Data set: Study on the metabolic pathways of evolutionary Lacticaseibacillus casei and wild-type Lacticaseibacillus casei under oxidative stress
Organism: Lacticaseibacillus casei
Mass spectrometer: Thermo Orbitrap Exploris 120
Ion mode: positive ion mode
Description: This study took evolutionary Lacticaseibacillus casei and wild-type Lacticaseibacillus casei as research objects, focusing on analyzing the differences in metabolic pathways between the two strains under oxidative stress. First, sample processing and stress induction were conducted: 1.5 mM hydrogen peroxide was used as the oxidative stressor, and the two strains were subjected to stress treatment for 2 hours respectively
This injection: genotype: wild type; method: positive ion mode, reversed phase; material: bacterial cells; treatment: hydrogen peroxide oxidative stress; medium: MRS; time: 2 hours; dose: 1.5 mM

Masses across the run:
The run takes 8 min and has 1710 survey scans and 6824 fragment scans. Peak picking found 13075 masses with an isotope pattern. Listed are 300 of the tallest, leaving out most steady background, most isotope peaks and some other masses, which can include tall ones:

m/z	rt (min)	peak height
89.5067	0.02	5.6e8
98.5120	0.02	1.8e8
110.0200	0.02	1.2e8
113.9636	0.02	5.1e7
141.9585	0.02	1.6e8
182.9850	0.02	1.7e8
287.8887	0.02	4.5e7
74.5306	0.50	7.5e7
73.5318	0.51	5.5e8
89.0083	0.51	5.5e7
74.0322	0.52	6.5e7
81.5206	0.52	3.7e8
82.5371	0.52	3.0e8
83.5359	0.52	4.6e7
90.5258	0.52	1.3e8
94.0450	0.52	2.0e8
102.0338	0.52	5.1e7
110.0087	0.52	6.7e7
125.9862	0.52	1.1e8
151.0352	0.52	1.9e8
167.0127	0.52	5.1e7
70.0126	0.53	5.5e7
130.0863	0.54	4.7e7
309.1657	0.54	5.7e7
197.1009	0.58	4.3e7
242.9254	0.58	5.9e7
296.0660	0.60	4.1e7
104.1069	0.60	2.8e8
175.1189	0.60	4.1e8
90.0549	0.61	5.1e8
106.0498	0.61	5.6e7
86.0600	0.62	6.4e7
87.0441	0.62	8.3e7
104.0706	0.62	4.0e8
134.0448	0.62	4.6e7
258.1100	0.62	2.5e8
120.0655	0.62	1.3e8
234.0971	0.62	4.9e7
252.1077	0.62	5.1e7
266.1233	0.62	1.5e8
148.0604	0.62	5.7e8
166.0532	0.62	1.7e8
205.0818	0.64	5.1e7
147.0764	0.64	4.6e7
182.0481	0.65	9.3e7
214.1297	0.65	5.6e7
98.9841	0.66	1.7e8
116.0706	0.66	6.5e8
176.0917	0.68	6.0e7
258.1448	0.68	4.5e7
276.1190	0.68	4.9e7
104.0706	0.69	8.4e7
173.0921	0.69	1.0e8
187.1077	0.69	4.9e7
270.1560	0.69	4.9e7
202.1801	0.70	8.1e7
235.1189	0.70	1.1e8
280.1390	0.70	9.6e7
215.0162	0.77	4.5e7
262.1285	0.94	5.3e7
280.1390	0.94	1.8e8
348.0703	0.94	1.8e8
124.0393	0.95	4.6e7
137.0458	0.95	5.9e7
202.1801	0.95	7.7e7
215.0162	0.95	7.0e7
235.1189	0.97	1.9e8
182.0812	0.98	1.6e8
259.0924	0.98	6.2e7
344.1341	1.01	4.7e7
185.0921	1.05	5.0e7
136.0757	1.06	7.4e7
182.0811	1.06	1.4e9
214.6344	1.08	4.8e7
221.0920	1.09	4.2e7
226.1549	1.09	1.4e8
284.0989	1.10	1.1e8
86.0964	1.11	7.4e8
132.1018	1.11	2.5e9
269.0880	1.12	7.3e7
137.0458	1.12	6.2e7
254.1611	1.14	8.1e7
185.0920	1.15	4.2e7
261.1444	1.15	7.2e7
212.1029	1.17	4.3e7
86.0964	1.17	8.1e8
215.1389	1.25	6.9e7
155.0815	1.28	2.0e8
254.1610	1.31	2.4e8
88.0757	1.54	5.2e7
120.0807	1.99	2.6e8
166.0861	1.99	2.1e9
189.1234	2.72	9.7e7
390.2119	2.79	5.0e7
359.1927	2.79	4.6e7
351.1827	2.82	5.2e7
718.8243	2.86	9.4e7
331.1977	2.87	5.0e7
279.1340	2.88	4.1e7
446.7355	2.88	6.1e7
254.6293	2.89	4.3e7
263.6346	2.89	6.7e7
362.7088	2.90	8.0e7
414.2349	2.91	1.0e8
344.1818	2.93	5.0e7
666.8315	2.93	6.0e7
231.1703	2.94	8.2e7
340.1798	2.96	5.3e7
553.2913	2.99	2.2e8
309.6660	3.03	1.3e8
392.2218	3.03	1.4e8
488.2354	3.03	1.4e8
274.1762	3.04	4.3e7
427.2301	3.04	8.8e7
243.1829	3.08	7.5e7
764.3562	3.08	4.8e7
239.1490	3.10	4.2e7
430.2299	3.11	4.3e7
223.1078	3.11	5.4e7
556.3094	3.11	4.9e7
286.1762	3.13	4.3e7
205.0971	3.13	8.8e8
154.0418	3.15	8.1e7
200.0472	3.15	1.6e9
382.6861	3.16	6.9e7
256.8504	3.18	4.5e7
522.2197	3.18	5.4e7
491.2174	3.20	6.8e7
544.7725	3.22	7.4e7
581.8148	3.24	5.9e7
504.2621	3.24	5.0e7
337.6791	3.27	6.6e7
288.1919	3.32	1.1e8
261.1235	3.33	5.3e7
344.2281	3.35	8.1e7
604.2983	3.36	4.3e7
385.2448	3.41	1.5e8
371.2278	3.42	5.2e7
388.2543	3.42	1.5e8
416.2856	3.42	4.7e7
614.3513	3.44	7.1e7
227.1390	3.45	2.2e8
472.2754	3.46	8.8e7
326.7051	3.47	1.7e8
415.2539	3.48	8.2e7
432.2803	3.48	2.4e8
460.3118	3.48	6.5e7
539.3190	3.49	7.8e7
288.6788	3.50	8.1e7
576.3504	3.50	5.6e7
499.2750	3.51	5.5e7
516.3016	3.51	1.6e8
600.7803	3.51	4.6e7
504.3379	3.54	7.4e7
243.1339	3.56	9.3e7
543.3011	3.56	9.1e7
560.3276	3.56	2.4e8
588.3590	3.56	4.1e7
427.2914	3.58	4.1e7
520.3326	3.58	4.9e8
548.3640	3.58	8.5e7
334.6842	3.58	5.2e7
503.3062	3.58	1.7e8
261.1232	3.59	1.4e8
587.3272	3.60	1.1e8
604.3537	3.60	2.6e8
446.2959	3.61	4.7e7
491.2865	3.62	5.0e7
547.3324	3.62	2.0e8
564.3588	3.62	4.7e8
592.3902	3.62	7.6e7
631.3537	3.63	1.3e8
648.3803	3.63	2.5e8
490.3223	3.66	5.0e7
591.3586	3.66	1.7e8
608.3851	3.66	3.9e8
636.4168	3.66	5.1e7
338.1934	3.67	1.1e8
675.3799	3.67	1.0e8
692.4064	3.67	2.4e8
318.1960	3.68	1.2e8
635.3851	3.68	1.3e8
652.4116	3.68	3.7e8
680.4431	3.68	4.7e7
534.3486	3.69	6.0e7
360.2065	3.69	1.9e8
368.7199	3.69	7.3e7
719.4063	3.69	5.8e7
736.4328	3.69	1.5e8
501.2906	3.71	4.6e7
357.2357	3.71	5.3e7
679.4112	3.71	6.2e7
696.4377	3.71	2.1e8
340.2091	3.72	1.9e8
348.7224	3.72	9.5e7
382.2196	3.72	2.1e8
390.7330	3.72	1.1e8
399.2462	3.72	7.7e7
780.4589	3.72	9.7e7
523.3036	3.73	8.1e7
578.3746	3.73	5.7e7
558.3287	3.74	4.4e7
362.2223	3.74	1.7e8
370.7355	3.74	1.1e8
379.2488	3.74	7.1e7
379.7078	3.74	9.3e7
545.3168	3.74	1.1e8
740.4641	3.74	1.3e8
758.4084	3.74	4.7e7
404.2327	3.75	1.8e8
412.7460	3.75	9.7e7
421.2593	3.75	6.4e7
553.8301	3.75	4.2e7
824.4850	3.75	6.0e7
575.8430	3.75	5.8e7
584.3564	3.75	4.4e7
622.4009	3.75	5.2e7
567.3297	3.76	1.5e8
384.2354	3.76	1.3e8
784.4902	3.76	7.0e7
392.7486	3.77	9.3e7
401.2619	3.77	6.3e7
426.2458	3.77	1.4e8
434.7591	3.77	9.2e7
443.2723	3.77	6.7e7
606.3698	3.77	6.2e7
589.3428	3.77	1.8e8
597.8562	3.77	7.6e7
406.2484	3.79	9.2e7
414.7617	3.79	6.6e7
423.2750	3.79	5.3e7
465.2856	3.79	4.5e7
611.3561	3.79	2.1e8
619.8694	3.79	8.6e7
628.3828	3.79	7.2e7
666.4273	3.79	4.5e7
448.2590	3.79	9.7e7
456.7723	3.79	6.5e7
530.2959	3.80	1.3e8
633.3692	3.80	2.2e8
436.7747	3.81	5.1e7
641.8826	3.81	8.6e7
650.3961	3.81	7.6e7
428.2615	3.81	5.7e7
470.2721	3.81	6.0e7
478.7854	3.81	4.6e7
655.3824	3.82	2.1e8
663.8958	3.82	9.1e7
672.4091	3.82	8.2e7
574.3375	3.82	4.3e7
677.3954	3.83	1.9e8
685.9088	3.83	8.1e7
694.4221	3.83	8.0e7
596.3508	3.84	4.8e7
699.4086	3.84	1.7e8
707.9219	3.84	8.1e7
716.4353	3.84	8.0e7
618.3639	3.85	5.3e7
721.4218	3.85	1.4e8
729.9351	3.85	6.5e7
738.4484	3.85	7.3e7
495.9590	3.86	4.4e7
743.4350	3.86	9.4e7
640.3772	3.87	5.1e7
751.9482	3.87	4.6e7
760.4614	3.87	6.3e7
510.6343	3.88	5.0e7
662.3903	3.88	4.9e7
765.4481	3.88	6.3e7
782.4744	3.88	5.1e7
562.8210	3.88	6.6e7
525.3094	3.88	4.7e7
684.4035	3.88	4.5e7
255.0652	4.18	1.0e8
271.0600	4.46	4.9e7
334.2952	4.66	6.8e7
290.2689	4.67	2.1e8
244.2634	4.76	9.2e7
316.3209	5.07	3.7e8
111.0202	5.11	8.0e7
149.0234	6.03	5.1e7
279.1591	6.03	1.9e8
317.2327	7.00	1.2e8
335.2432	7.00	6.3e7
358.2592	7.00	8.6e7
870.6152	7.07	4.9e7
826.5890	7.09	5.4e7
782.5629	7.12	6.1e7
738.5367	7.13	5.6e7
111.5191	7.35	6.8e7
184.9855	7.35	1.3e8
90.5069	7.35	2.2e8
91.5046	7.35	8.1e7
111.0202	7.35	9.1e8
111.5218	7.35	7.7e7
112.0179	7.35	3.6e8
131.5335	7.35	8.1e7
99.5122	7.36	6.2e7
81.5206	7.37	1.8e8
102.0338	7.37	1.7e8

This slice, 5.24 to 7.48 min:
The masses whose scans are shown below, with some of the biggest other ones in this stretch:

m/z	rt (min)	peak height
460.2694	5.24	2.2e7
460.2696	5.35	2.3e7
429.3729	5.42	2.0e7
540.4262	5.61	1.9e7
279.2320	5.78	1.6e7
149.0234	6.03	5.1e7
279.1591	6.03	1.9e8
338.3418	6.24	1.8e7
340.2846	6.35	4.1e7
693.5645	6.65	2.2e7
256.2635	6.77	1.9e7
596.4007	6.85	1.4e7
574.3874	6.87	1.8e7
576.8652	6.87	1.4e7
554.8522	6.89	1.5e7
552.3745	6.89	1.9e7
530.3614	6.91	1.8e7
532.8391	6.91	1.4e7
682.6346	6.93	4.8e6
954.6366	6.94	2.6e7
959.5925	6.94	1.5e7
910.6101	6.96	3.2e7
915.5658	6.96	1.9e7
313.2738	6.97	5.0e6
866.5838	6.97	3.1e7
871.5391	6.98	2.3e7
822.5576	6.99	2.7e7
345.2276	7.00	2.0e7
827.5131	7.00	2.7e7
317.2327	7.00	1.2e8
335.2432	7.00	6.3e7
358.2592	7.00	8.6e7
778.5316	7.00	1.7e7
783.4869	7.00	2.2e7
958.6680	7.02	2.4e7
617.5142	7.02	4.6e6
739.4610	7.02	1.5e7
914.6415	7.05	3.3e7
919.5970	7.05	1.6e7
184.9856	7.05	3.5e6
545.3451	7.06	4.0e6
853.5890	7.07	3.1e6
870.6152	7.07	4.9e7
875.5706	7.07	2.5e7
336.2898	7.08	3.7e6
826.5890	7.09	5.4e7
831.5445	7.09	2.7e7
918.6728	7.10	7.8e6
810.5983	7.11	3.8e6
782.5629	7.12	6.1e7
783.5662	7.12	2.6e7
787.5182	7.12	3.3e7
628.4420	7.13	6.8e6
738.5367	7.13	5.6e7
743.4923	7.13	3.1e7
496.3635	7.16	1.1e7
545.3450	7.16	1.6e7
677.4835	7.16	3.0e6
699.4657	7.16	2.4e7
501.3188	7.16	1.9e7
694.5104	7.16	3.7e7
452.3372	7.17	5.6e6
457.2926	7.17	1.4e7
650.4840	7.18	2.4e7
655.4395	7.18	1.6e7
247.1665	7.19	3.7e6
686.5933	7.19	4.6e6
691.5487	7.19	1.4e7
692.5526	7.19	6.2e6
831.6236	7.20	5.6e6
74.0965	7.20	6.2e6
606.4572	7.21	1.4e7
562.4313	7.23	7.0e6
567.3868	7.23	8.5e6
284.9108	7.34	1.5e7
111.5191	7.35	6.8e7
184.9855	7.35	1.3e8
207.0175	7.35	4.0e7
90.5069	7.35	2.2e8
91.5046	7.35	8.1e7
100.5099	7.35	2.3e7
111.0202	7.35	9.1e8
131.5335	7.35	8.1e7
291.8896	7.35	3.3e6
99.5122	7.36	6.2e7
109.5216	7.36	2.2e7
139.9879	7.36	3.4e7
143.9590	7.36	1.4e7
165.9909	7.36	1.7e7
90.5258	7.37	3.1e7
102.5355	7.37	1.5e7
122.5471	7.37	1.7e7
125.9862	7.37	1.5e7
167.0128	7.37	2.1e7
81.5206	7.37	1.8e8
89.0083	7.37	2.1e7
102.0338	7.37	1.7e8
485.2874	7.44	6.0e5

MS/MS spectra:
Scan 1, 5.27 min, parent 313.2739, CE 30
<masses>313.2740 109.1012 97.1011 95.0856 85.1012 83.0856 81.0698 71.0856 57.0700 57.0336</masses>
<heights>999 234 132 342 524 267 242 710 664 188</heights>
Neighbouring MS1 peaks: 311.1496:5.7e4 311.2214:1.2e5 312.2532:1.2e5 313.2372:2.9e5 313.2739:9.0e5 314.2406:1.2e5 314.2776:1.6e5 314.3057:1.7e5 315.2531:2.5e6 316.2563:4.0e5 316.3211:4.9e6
Composition C19H37O3+; not identified further. (p = 1.00). Likely class: Glycerolipids.
Peak formulas, by exact mass:
  m/z 57.0336 C3H5O+
  m/z 57.0700 C4H9+
  m/z 71.0856 C5H11+
  m/z 81.0698 C6H9+
  m/z 83.0856 C6H11+
  m/z 85.1012 C6H13+
  m/z 95.0856 C7H11+
  m/z 97.1011 C7H13+
  m/z 109.1012 C8H13+
  m/z 313.2740 C19H37O3+ (precursor)

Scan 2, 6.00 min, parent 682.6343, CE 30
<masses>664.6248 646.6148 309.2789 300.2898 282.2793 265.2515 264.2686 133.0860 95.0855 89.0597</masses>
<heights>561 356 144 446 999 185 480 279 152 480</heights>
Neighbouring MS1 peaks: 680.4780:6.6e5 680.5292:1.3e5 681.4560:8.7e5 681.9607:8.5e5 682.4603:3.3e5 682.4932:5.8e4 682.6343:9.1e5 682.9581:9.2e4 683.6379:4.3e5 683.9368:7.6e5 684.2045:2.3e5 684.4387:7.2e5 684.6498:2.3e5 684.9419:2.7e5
A weak lead: Cer 42:1;O4, C42H83NO5, [M+H]+. (p = 0.53) The spectrum may be mixed.
Peak formulas, by exact mass:
  m/z 95.0855 C7H11+
  m/z 264.2686 C18H34N+
  m/z 282.2793 C18H36NO+
  m/z 300.2898 C18H38NO2+
  m/z 309.2789 C20H37O2+
  m/z 646.6148 C42H80NO3+ (loss of 2 H2O)
  m/z 664.6248 C42H82NO4+ (loss of H2O)

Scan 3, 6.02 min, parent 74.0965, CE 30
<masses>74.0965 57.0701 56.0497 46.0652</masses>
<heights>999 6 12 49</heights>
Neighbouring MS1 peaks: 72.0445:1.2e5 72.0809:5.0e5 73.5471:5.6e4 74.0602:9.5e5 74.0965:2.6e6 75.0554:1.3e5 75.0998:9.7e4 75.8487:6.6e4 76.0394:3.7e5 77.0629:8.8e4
Composition C4H12N+; not identified further. (p = 1.00). Likely class: Organonitrogen compounds.
Peak formulas, by exact mass:
  m/z 46.0652 C2H8N+ (loss of C2H4)
  m/z 57.0701 C4H9+ (loss of NH3)
  m/z 74.0965 C4H12N+ (precursor)

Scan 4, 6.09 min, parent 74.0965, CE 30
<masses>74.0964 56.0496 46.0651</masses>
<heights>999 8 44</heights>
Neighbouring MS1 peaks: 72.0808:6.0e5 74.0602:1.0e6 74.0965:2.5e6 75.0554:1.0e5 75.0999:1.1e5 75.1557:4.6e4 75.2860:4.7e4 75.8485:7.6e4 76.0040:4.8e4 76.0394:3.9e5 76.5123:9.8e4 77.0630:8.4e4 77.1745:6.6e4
Composition C4H12N+; not identified further. (p = 1.00).
Peak formulas, by exact mass:
  m/z 46.0651 C2H8N+ (loss of C2H4)
  m/z 74.0964 C4H12N+ (precursor)

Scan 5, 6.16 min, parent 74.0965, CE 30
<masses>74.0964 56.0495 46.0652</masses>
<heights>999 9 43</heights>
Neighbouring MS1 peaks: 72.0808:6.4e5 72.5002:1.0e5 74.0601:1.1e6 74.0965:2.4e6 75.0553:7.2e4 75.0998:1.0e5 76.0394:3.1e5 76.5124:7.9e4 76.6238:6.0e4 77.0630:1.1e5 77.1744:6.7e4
Composition C4H12N+; not identified further. (p = 1.00). Likely class: Organonitrogen compounds.
Peak formulas, by exact mass:
  m/z 46.0652 C2H8N+ (loss of C2H4)
  m/z 74.0964 C4H12N+ (precursor)

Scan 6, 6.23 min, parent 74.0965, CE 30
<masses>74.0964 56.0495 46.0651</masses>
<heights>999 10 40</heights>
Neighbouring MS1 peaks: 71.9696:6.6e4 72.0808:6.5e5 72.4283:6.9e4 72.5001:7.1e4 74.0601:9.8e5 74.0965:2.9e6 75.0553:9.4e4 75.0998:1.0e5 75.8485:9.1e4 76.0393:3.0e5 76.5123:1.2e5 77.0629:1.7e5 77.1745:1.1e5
Composition C4H12N+; not identified further. (p = 1.00).
Peak formulas, by exact mass:
  m/z 46.0651 C2H8N+ (loss of C2H4)
  m/z 74.0964 C4H12N+ (precursor)

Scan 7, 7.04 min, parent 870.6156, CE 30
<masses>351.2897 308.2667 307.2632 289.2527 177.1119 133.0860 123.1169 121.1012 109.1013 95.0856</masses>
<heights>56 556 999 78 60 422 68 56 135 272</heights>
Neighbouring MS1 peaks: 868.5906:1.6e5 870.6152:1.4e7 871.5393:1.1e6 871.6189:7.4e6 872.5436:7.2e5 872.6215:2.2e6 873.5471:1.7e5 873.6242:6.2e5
Small ions: 133.0860 C6H13O3+, 123.1169 C9H15+, 121.1012 C9H13+, 109.1013 C8H13+, 95.0856 C7H11+.

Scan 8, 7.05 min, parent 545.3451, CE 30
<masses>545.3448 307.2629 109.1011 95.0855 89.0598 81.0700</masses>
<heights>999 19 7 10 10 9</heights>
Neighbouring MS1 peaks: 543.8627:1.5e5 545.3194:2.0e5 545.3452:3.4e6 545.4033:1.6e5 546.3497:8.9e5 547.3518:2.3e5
Tentatively CC(C)C1=CC2=CCC3C(C)(C(=O)OCCOCCOCCOCCOCCO)CCCC3(C)C2CC1 (C30H50O7, [M+Na]+). This ion alone may not settle the call. (p = 0.64).
Peak formulas, by exact mass:
  m/z 81.0700 C6H9+
  m/z 95.0855 C7H11+
  m/z 109.1011 C8H13+
  m/z 307.2629 C20H35O2+
  m/z 545.3448 C30H50NaO7+ (precursor)

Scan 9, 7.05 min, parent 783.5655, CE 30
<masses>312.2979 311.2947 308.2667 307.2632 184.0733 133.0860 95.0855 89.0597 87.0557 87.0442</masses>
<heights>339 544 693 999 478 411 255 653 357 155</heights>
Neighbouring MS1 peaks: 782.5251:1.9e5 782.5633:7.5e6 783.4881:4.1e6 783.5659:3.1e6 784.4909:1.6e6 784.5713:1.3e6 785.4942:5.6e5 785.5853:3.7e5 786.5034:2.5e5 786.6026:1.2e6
Small ions: 133.0860 C6H13O3+, 95.0855 C7H11+, 89.0597 C4H9O2+, 87.0557 C3H7N2O+, 87.0442 C4H7O2+. The spectrum may be mixed.

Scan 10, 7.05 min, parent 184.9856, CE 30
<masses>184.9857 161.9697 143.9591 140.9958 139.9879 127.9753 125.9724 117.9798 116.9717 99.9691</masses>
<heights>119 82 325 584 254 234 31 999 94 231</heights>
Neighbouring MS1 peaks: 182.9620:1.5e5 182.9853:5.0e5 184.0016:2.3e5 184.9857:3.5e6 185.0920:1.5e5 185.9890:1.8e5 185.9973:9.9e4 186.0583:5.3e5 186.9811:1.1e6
Likely inorganic or metal-containing ion. (p = 0.80)

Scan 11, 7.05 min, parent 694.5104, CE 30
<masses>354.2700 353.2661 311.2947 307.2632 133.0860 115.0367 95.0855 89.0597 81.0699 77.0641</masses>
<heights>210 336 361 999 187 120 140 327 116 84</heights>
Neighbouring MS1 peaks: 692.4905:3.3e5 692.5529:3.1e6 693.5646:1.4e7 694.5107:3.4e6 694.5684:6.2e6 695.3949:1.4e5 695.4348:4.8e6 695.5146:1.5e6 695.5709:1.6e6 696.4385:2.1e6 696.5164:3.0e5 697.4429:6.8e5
Likely formula C36H68O11 ([M+NH4]+, ion C36H72NO11+). (p = 0.87) Likely class: Fatty Acyls. A better scan would help confirm this. The spectrum may be mixed.
Peak formulas, by exact mass:
  m/z 81.0699 C6H9+
  m/z 89.0597 C4H9O2+
  m/z 95.0855 C7H11+
  m/z 133.0860 C6H13O3+
  m/z 307.2632 C20H35O2+
  m/z 311.2947 C20H39O2+
Ranked candidates for C36H68O11 [M+NH4]+:
  CCCCCC=CCC=CCCCCCCCC(=O)OCCOCCOCCOCCOCCOCCOCCOCCOCCO (in silico), p=18%
  none of these, p=82%

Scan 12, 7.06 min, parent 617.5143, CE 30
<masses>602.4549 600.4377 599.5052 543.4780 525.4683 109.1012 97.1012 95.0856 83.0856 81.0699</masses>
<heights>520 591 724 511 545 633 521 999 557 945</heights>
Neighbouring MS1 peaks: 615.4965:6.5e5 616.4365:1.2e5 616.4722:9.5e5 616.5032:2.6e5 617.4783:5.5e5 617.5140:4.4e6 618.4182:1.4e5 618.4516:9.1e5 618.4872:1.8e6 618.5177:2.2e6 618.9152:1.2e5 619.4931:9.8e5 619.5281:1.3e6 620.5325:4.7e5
Ion formula probably C39H69O5+. (p = 0.70).
Peak formulas, by exact mass:
  m/z 81.0699 C6H9+
  m/z 83.0856 C6H11+
  m/z 95.0856 C7H11+
  m/z 97.1012 C7H13+
  m/z 109.1012 C8H13+
  m/z 543.4780 C36H63O3+ (loss of C3H6O2)

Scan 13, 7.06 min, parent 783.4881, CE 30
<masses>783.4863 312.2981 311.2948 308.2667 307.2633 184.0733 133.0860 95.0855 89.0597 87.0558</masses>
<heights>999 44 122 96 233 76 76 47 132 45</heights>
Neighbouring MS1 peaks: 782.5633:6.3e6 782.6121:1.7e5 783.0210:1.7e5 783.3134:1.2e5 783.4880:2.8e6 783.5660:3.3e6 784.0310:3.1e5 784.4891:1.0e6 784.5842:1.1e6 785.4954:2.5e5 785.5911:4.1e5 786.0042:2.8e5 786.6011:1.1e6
Small ions: 133.0860 C6H13O3+, 95.0855 C7H11+, 89.0597 C4H9O2+. The spectrum may be mixed.

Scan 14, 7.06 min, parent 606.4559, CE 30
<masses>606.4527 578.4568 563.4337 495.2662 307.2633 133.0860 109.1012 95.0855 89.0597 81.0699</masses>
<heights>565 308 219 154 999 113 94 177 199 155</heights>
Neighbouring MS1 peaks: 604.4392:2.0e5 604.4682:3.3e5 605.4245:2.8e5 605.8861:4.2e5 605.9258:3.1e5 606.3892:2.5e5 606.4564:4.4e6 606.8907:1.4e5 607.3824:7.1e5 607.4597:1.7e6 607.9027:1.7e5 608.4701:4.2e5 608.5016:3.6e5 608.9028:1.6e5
Small ions: 133.0860 C6H13O3+, 109.1012 C8H13+, 95.0855 C7H11+, 89.0597 C4H9O2+, 81.0699 C6H9+.

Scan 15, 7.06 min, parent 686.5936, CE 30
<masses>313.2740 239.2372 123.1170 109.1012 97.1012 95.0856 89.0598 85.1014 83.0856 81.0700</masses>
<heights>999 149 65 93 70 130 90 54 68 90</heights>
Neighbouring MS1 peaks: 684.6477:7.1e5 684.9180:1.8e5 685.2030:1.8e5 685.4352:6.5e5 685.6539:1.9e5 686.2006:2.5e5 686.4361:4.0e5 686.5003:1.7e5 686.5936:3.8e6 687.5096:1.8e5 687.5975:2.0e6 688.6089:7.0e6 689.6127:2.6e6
Likely formula C40H76O7 ([M+NH4]+, ion C40H80NO7+). (p = 0.80). Likely class: Glycerolipids.
Peak formulas, by exact mass:
  m/z 81.0700 C6H9+
  m/z 83.0856 C6H11+
  m/z 85.1014 C6H13+
  m/z 95.0856 C7H11+
  m/z 97.1012 C7H13+
  m/z 109.1012 C8H13+
  m/z 123.1170 C9H15+
  m/z 239.2372 C16H31O+
  m/z 313.2740 C19H37O3+
Ranked candidates for C40H76O7 [M+NH4]+:
  CCCCCCCCC=CCCCCCCCC(=O)OCC(CO)OC(CO)COC(=O)CCCCCCCCCCCCCCC, p=6%
  CCCCCCCCC=CCCCCCCCC(=O)OCC(CO)OCC(CO)OC(=O)CCCCCCCCCCCCCCC, p=5%
  none of these, p=89%

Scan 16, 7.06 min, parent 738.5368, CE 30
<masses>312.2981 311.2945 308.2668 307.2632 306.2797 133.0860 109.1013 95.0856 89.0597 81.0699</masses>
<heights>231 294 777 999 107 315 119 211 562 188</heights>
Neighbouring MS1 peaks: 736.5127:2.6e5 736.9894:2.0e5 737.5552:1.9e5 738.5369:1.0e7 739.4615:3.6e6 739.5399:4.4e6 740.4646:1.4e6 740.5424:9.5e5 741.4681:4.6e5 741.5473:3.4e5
[M+NH4]+ of C38H72O12; a weak lead is CCCCCC=CCC=CCCCCCCCC(=O)OCCOCCOCCOCCOCCOCCOCCOCCOCCOCCO or something close to it. A better scan would help confirm this. (p = 0.61).
Peak formulas, by exact mass:
  m/z 81.0699 C6H9+
  m/z 89.0597 C4H9O2+
  m/z 95.0856 C7H11+
  m/z 109.1013 C8H13+
  m/z 133.0860 C6H13O3+
  m/z 306.2797 C20H36NO+
  m/z 307.2632 C20H35O2+
  m/z 311.2945 C20H39O2+

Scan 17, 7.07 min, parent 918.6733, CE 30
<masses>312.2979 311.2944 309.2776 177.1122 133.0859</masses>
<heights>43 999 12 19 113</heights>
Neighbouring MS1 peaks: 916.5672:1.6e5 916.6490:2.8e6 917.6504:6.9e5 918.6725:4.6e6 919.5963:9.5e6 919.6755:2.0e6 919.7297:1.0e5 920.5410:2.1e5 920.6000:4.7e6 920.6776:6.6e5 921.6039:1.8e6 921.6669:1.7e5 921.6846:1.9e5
[M+NH4]+ of C46H92O16; a weak lead is CCCCCCCCCCCCCCCCCC(=O)OCCOCCOCCOCCOCCOCCOCCOCCOCCOCCOCCOCCOCCOCCO or something close to it. (p = 0.55).
Peak formulas, by exact mass:
  m/z 133.0859 C6H13O3+
  m/z 311.2944 C20H39O2+

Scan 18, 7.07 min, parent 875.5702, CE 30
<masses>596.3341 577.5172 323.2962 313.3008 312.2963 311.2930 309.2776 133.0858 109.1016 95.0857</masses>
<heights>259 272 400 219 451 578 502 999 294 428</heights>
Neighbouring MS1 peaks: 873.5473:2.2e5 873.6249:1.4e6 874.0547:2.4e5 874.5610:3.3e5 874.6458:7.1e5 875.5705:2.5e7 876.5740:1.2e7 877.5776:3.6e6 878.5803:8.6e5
Small ions: 133.0858 C6H13O3+, 109.1016 C8H13+, 95.0857 C7H11+.

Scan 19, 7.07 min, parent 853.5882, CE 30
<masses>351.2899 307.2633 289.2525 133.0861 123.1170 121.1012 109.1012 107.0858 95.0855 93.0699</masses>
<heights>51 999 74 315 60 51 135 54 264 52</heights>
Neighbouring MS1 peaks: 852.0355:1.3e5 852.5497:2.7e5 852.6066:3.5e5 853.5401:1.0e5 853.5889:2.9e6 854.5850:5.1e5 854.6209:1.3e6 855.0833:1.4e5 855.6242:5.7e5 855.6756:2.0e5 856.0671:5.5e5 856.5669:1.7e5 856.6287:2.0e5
Small ions: 133.0861 C6H13O3+, 123.1170 C9H15+, 121.1012 C9H13+, 109.1012 C8H13+, 107.0858 C8H11+, 95.0855 C7H11+, 93.0699 C7H9+.

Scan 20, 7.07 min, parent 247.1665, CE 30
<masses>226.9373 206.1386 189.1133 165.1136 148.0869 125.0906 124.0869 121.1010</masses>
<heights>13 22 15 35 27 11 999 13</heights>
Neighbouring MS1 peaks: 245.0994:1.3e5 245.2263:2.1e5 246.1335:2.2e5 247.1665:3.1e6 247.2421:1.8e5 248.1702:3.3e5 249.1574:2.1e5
Ion formula probably C12H19N6+. (p = 0.74).
Peak formulas, by exact mass:
  m/z 124.0869 C6H10N3+

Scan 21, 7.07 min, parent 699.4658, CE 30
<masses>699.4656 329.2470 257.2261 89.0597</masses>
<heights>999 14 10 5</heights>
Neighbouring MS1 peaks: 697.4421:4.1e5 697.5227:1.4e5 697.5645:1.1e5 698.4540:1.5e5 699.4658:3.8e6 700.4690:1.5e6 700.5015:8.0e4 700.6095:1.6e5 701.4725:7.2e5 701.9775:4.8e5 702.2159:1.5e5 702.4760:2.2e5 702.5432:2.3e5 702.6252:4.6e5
Appears at about the same time as scan 11, and the two masses fit one molecule, C36H68O11, as [M+NH4]+ there and [M+Na]+ here. So this ion is probably C36H68NaO11+.
Peak formulas, by exact mass:
  m/z 89.0597 C4H9O2+
  m/z 257.2261 C19H29+
  m/z 329.2470 C22H33O2+
  m/z 699.4656 C36H68NaO11+ (precursor)

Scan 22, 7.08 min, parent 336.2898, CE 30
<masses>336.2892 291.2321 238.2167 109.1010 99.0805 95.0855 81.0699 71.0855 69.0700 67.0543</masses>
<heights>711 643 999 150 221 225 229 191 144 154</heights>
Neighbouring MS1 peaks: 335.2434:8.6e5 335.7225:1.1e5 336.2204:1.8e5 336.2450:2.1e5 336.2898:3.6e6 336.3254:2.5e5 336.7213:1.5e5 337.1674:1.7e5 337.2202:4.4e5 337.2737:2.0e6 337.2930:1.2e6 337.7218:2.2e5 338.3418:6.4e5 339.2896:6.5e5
Likely formula C21H37NO2 ([M+H]+, ion C21H38NO2+). (p = 0.73).
Peak formulas, by exact mass:
  m/z 67.0543 C5H7+
  m/z 69.0700 C5H9+
  m/z 71.0855 C5H11+
  m/z 81.0699 C6H9+
  m/z 95.0855 C7H11+
  m/z 99.0805 C6H11O+
  m/z 109.1010 C8H13+
  m/z 238.2167 C15H28NO+ (loss of C6H10O)
  m/z 291.2321 C19H31O2+ (loss of C2H7N)
  m/z 336.2892 C21H38NO2+ (precursor)

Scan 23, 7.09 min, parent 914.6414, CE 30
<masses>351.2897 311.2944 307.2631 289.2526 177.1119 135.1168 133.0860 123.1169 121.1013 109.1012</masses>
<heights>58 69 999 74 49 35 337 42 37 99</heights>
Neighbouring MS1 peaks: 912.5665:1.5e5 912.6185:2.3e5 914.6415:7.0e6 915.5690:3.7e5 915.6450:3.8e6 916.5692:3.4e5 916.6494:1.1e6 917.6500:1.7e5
Small ions: 133.0860 C6H13O3+, 109.1012 C8H13+.

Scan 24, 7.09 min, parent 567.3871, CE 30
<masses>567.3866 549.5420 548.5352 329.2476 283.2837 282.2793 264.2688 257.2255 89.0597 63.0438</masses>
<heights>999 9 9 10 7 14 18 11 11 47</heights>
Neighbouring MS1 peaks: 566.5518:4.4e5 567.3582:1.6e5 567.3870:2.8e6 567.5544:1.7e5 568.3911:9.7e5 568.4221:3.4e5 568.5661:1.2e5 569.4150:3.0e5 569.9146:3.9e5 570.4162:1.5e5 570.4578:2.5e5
Composition C30H56NaO8+; not identified further. This ion alone may not settle the call.

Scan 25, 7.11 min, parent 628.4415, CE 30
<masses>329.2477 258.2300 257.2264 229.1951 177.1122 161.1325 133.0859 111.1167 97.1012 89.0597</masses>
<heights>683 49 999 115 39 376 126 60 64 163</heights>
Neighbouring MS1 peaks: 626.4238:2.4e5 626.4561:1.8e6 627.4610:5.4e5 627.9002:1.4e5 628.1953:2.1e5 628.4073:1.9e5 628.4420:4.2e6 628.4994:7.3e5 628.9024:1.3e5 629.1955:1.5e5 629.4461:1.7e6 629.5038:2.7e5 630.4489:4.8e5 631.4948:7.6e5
Likely formula C34H58O9 ([M+NH4]+, ion C34H62NO9+). (p = 0.93). Likely class: Prenol lipids.
Peak formulas, by exact mass:
  m/z 97.1012 C7H13+
  m/z 111.1167 C8H15+
  m/z 161.1325 C12H17+
  m/z 229.1951 C17H25+
  m/z 257.2264 C19H29+
  m/z 329.2477 C22H33O2+
Ranked candidates for C34H58O9 [M+NH4]+:
  CC(C)C1=CC2=CCC3C(C)(C(=O)OCCOCCOCCOCCOCCOCCOCCO)CCCC3(C)C2CC1 (in silico), p=17%
  none of these, p=83%

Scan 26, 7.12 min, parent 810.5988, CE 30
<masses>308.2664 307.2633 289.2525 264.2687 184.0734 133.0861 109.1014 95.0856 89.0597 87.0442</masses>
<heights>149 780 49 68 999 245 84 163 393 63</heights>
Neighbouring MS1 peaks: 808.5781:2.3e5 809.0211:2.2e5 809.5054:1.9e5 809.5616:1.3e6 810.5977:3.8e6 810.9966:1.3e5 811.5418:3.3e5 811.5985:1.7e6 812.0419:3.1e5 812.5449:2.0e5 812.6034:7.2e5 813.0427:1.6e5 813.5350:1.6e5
PC 38:4, C46H84NO8P, [M+H]+; phosphatidylcholine by its class-specific fragments. Only the total of carbons and double bonds is known.
Peak formulas, by exact mass:
  m/z 87.0442 C4H7O2+
  m/z 95.0856 C7H11+
  m/z 109.1014 C8H13+
  m/z 184.0734 C5H15NO4P+
  m/z 264.2687 C18H34N+
  m/z 289.2525 C20H33O+
  m/z 307.2633 C20H35O2+

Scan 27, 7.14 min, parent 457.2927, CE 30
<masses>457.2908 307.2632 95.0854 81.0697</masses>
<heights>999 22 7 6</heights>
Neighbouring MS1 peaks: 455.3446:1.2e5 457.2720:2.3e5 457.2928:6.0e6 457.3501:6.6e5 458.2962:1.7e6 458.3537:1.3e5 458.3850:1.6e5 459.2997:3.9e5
Likely formula C26H42O5 ([M+Na]+, ion C26H42NaO5+). (p = 0.91). Likely class: Prenol lipids. This ion alone may not settle the call.
Peak formulas, by exact mass:
  m/z 81.0697 C6H9+
  m/z 95.0854 C7H11+
  m/z 307.2632 C20H35O2+
  m/z 457.2908 C26H42NaO5+ (precursor)

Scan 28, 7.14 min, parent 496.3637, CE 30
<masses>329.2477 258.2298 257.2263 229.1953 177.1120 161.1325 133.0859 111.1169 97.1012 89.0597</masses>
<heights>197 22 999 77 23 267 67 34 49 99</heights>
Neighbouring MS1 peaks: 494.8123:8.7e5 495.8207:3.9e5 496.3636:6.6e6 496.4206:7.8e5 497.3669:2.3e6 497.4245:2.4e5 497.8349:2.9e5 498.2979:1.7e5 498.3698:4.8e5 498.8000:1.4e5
Likely formula C28H46O6 ([M+NH4]+, ion C28H50NO6+). (p = 0.95). Likely class: Prenol lipids.
Peak formulas, by exact mass:
  m/z 97.1012 C7H13+
  m/z 161.1325 C12H17+
  m/z 229.1953 C17H25+
  m/z 257.2263 C19H29+
Ranked candidates for C28H46O6 [M+NH4]+:
  CC(C)C1=CC2=CCC3C(C)(C(=O)OCCOCCOCCOCCO)CCCC3(C)C2CC1 (in silico), p=7%
  C=CC1(C)CCC2C(=CCC3C(C)(C(=O)OCCOCCOCCOCCO)CCCC23C)C1 (in silico), p=6%
  none of these, p=87%

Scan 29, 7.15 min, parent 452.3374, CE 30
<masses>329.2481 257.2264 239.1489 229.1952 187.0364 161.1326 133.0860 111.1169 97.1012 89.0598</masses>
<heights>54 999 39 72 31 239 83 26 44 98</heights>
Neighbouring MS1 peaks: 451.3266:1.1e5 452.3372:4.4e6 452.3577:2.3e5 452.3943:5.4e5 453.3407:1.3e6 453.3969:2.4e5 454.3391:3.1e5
Comes out with scan 27, and together they fit one molecule, C26H42O5, as [M+Na]+ there and [M+NH4]+ here. The ion is then C26H46NO5+.
Peak formulas, by exact mass:
  m/z 97.1012 C7H13+
  m/z 161.1326 C12H17+
  m/z 229.1952 C17H25+
  m/z 257.2264 C19H29+
Ranked candidates for C26H42O5 [M+NH4]+:
  CC(C)C1=CC2=C(CC1)C1(C)CCCC(C)(C(=O)OCCOCCOCCO)C1CC2, p=39%
  C=CC1(C)CCC2C(=CCC3C(C)(C(=O)OCCOCCOCCO)CCCC23C)C1, p=17%
  none of these, p=44%

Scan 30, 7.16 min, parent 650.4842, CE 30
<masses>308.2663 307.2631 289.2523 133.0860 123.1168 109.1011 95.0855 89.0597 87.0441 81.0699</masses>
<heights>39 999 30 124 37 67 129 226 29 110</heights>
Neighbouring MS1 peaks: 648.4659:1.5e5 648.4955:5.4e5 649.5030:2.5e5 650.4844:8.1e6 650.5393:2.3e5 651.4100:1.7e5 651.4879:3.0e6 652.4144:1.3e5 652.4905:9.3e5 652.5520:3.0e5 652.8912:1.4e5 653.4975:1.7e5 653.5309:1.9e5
Likely formula C34H64O10 ([M+NH4]+, ion C34H68NO10+). (p = 0.94). Likely class: Fatty Acyls.
Peak formulas, by exact mass:
  m/z 81.0699 C6H9+
  m/z 95.0855 C7H11+
  m/z 109.1011 C8H13+
  m/z 307.2631 C20H35O2+
Ranked candidates for C34H64O10 [M+NH4]+:
  CCCCCC=CCC=CCCCCCCCC(=O)OCCOCCOCCOCCOCCOCCOCCOCCO (in silico), p=19%
  none of these, p=81%

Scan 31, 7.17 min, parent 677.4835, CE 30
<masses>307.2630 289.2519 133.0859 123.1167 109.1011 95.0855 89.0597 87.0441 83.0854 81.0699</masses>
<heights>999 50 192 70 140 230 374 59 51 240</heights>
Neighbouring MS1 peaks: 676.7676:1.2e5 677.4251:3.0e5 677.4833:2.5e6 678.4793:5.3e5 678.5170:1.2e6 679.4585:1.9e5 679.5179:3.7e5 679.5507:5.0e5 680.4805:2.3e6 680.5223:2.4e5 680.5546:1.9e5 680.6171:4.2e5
Elutes with scan 11, and the two masses fit one molecule, C36H68O11, as [M+NH4]+ there and [M+H]+ here. That would make the ion C36H69O11+.
Peak formulas, by exact mass:
  m/z 81.0699 C6H9+
  m/z 83.0854 C6H11+
  m/z 87.0441 C4H7O2+
  m/z 89.0597 C4H9O2+
  m/z 95.0855 C7H11+
  m/z 109.1011 C8H13+
  m/z 123.1167 C9H15+
  m/z 133.0859 C6H13O3+
  m/z 289.2519 C20H33O+
  m/z 307.2630 C20H35O2+

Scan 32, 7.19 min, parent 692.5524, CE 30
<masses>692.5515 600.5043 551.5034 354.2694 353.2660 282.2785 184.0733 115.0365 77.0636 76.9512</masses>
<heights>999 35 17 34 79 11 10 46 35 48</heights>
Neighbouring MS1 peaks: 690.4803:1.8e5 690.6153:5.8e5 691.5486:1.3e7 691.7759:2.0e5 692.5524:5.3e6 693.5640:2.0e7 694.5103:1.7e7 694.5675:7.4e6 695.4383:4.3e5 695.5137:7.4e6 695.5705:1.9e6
Unknown.

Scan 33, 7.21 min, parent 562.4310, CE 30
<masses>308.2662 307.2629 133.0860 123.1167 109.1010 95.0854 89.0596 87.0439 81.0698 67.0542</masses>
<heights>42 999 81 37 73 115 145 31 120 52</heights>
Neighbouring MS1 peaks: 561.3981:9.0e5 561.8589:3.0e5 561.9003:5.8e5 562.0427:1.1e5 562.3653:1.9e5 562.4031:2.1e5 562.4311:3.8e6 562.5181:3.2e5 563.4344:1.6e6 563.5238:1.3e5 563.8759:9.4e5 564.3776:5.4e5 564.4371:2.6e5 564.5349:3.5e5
[M+NH4]+ of C30H56O8; a weak lead is CCCCCC=CCC=CCCCCCCCC(=O)OCCOCCOCCOCCOCCOCCO or something close to it. (p = 0.63). Likely class: Fatty Acyls.
Peak formulas, by exact mass:
  m/z 67.0542 C5H7+
  m/z 81.0698 C6H9+
  m/z 95.0854 C7H11+
  m/z 109.1010 C8H13+
  m/z 307.2629 C20H35O2+

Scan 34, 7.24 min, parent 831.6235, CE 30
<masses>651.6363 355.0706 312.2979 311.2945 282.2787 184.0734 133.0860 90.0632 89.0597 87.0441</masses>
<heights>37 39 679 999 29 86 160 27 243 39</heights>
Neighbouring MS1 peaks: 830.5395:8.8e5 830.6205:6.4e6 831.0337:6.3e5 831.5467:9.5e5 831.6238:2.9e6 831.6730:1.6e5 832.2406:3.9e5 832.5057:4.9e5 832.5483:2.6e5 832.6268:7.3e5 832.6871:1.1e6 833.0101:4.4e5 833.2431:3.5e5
[M+NH4]+ of C42H84O14; a weak lead is CCCCCCCCCCCCCCCCCC(=O)OCCOCCOCCOCCOCCOCCOCCOCCOCCOCCOCCOCCO or something close to it. (p = 0.68) Likely class: Fatty Acyls. What was isolated is the M+1 isotope of that ion.

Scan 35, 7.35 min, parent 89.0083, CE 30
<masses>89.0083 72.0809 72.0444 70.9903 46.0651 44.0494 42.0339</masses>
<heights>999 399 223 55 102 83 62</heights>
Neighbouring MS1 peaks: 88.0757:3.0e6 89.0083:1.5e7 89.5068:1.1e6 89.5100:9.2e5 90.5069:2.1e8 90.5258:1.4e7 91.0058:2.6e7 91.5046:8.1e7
Unassigned.

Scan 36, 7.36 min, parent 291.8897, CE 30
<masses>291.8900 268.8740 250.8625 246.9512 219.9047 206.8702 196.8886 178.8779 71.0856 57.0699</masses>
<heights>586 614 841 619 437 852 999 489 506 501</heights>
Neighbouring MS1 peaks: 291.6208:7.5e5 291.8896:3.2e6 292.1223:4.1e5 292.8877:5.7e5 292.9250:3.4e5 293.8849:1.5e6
Likely inorganic or metal-containing ion. (p = 0.65)

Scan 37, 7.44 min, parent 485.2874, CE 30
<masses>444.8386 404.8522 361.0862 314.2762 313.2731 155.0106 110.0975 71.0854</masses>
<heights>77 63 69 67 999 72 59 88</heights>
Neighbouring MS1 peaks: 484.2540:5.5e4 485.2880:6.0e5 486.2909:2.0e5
A weak lead: LPG 16:0, C22H45O9P, [M+H]+. (p = 0.51).
Peak formulas, by exact mass:
  m/z 71.0854 C5H11+
  m/z 155.0106 C3H8O5P+
  m/z 313.2731 C19H37O3+

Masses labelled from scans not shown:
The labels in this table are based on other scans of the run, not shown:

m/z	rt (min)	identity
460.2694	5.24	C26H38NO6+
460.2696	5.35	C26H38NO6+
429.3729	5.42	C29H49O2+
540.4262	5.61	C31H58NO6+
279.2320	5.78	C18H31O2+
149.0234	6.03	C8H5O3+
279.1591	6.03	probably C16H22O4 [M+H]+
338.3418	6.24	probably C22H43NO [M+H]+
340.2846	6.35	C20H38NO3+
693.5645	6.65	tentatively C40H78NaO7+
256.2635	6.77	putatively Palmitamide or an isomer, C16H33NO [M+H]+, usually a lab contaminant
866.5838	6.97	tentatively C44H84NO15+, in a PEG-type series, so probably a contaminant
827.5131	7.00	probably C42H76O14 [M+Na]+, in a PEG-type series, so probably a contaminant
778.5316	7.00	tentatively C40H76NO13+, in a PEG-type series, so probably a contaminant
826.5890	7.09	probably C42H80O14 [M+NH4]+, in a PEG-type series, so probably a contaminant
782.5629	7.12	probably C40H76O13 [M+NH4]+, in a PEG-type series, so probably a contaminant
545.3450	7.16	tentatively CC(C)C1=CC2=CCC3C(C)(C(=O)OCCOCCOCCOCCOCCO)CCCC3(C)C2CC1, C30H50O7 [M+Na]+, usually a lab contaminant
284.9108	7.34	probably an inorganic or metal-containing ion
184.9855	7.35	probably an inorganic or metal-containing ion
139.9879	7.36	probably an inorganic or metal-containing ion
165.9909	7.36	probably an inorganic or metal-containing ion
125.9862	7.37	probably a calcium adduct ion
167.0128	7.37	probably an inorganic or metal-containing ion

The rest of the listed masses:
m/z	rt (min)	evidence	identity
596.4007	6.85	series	likely an ethoxylated polymer, in a series 44.026 Da apart in neutral mass
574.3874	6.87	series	likely an ethoxylated polymer, in a series 44.026 Da apart in neutral mass
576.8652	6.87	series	likely an ethoxylated polymer, in a series 44.026 Da apart in neutral mass
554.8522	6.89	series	likely an ethoxylated polymer, in a series 44.026 Da apart in neutral mass
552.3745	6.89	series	likely an ethoxylated polymer, in a series 44.026 Da apart in neutral mass
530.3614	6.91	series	likely an ethoxylated polymer, in a series 44.026 Da apart in neutral mass
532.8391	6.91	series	likely an ethoxylated polymer, in a series 44.026 Da apart in neutral mass
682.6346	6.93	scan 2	tentatively Cer 42:1;O4, C42H83NO5 [M+H]+ (the spectrum may be mixed)
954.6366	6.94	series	likely an ethoxylated polymer, in a series 44.026 Da apart in neutral mass
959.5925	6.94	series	likely an ethoxylated polymer, in a series 44.026 Da apart in neutral mass
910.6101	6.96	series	likely an ethoxylated polymer, in a series 44.026 Da apart in neutral mass
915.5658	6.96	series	likely an ethoxylated polymer, in a series 44.026 Da apart in neutral mass
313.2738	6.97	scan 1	C19H37O3+
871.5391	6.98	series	likely an ethoxylated polymer, in a series 44.026 Da apart in neutral mass
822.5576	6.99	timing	probably [M+NH4]+ of the molecule that gives 827.5131 (C42H76O14), in a PEG-type series, so probably a contaminant
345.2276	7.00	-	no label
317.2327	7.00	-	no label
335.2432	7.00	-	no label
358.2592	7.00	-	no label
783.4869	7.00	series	likely an ethoxylated polymer, in a series 44.026 Da apart in neutral mass
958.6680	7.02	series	likely an ethoxylated polymer, in a series 44.026 Da apart in neutral mass
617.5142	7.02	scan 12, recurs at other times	tentatively C39H69O5+ (perhaps background, or a peak's tail)
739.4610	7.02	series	likely an ethoxylated polymer, in a series 44.026 Da apart in neutral mass
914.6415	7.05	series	likely an ethoxylated polymer, in a series 44.026 Da apart in neutral mass
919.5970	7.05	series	likely an ethoxylated polymer, in a series 44.026 Da apart in neutral mass
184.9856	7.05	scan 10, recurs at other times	probably an inorganic or metal-containing ion (perhaps background, or a peak's tail)
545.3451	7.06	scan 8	tentatively CC(C)C1=CC2=CCC3C(C)(C(=O)OCCOCCOCCOCCOCCO)CCCC3(C)C2CC1, C30H50O7 [M+Na]+, usually a lab contaminant
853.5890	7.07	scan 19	no label
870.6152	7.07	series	likely an ethoxylated polymer, in a series 44.026 Da apart in neutral mass
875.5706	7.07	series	likely an ethoxylated polymer, in a series 44.026 Da apart in neutral mass
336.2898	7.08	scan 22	probably C21H37NO2 [M+H]+
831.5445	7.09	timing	probably [M+Na]+ of the molecule that gives 826.5890 (C42H80O14), in a PEG-type series, so probably a contaminant
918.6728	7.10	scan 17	tentatively CCCCCCCCCCCCCCCCCC(=O)OCCOCCOCCOCCOCCOCCOCCOCCOCCOCCOCCOCCOCCOCCO or an isomer, C46H92O16 [M+NH4]+, usually a lab contaminant
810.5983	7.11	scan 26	PC 38:4, C46H84NO8P [M+H]+
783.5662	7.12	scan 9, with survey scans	probably an isotope peak of 782.5629
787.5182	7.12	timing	probably [M+Na]+ of the molecule that gives 782.5629 (C40H76O13), in a PEG-type series, so probably a contaminant
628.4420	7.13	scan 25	probably C34H58O9 [M+NH4]+
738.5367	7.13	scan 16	tentatively CCCCCC=CCC=CCCCCCCCC(=O)OCCOCCOCCOCCOCCOCCOCCOCCOCCOCCO or an isomer, C38H72O12 [M+NH4]+, usually a lab contaminant
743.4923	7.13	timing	probably [M+Na]+ of the molecule that gives 738.5367 (C38H72O12), usually a lab contaminant
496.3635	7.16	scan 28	probably C28H46O6 [M+NH4]+
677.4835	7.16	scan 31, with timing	probably [M+H]+ of the molecule that gives 694.5104 (C36H68O11), in a PEG-type series, so probably a contaminant
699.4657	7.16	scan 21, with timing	probably [M+Na]+ of the molecule that gives 694.5104 (C36H68O11), in a PEG-type series, so probably a contaminant
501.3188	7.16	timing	probably [M+Na]+ of the molecule that gives 496.3635 (C28H46O6)
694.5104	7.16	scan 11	probably C36H68O11 [M+NH4]+ (the spectrum may be mixed), in a PEG-type series, so probably a contaminant
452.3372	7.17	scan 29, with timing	probably [M+NH4]+ of the molecule that gives 457.2926 (C26H42O5)
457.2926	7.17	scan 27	probably C26H42O5 [M+Na]+
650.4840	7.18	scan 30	probably C34H64O10 [M+NH4]+, in a PEG-type series, so probably a contaminant
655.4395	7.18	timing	probably [M+Na]+ of the molecule that gives 650.4840 (C34H64O10), in a PEG-type series, so probably a contaminant
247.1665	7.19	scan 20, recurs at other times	tentatively C12H19N6+ (perhaps background, or a peak's tail)
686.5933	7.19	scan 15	probably C40H76O7 [M+NH4]+
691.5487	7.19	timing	probably [M+Na]+ of the molecule that gives 686.5933 (C40H76O7)
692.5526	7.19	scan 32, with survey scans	probably an isotope peak of 691.5487
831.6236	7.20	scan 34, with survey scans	probably an isotope peak of 830.6204
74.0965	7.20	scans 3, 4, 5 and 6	C4H12N+
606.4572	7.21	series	likely an ethoxylated polymer, in a series 44.026 Da apart in neutral mass
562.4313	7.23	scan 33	tentatively CCCCCC=CCC=CCCCCCCCC(=O)OCCOCCOCCOCCOCCOCCO or an isomer, C30H56O8 [M+NH4]+, usually a lab contaminant
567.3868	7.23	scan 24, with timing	probably [M+Na]+ of the molecule that gives 562.4313 (tentatively CCCCCC=CCC=CCCCCCCCC(=O)OCCOCCOCCOCCOCCOCCO or an isomer), usually a lab contaminant
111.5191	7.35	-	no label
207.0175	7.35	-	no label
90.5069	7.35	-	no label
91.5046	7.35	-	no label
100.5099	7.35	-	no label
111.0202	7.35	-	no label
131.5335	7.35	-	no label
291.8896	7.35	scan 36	probably an inorganic or metal-containing ion
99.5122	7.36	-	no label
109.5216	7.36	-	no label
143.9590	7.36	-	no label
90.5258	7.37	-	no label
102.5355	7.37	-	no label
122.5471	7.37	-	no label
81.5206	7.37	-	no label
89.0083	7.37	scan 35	no label
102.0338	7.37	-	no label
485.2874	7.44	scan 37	tentatively LPG 16:0, C22H45O9P [M+H]+

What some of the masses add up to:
- At 7.00 min, 2 masses probably come from one molecule, C42H76O14, in a PEG-type series, so probably a contaminant: 827.5131 [M+Na]+ and 822.5576 [M+NH4]+.
- At 7.09 min, 2 masses probably come from one molecule, C42H80O14, in a PEG-type series, so probably a contaminant: 826.5890 [M+NH4]+ and 831.5445 [M+Na]+.
- At 7.12 min, 2 masses probably come from one molecule, C40H76O13, in a PEG-type series, so probably a contaminant: 782.5629 [M+NH4]+ and 787.5182 [M+Na]+.
- At 7.13 min, 2 masses probably come from one molecule, tentatively CCCCCC=CCC=CCCCCCCCC(=O)OCCOCCOCCOCCOCCOCCOCCOCCOCCOCCO or an isomer (C38H72O12), usually a lab contaminant: 738.5367 [M+NH4]+ and 743.4923 [M+Na]+.
- At 7.16 min, 2 masses probably come from one molecule, C28H46O6: 496.3635 [M+NH4]+ and 501.3188 [M+Na]+.
- At 7.16 min, 3 masses probably come from one molecule, C36H68O11, in a PEG-type series, so probably a contaminant: 694.5104 [M+NH4]+, 677.4835 [M+H]+ and 699.4657 [M+Na]+.
- At 7.17 min, 2 masses probably come from one molecule, C26H42O5: 457.2926 [M+Na]+ and 452.3372 [M+NH4]+.
- At 7.18 min, 2 masses probably come from one molecule, C34H64O10, in a PEG-type series, so probably a contaminant: 650.4840 [M+NH4]+ and 655.4395 [M+Na]+.
- At 7.19 min, 2 masses probably come from one molecule, C40H76O7: 686.5933 [M+NH4]+ and 691.5487 [M+Na]+.
- At 7.23 min, 2 masses probably come from one molecule, tentatively CCCCCC=CCC=CCCCCCCCC(=O)OCCOCCOCCOCCOCCOCCO or an isomer (C30H56O8), usually a lab contaminant: 562.4313 [M+NH4]+ and 567.3868 [M+Na]+.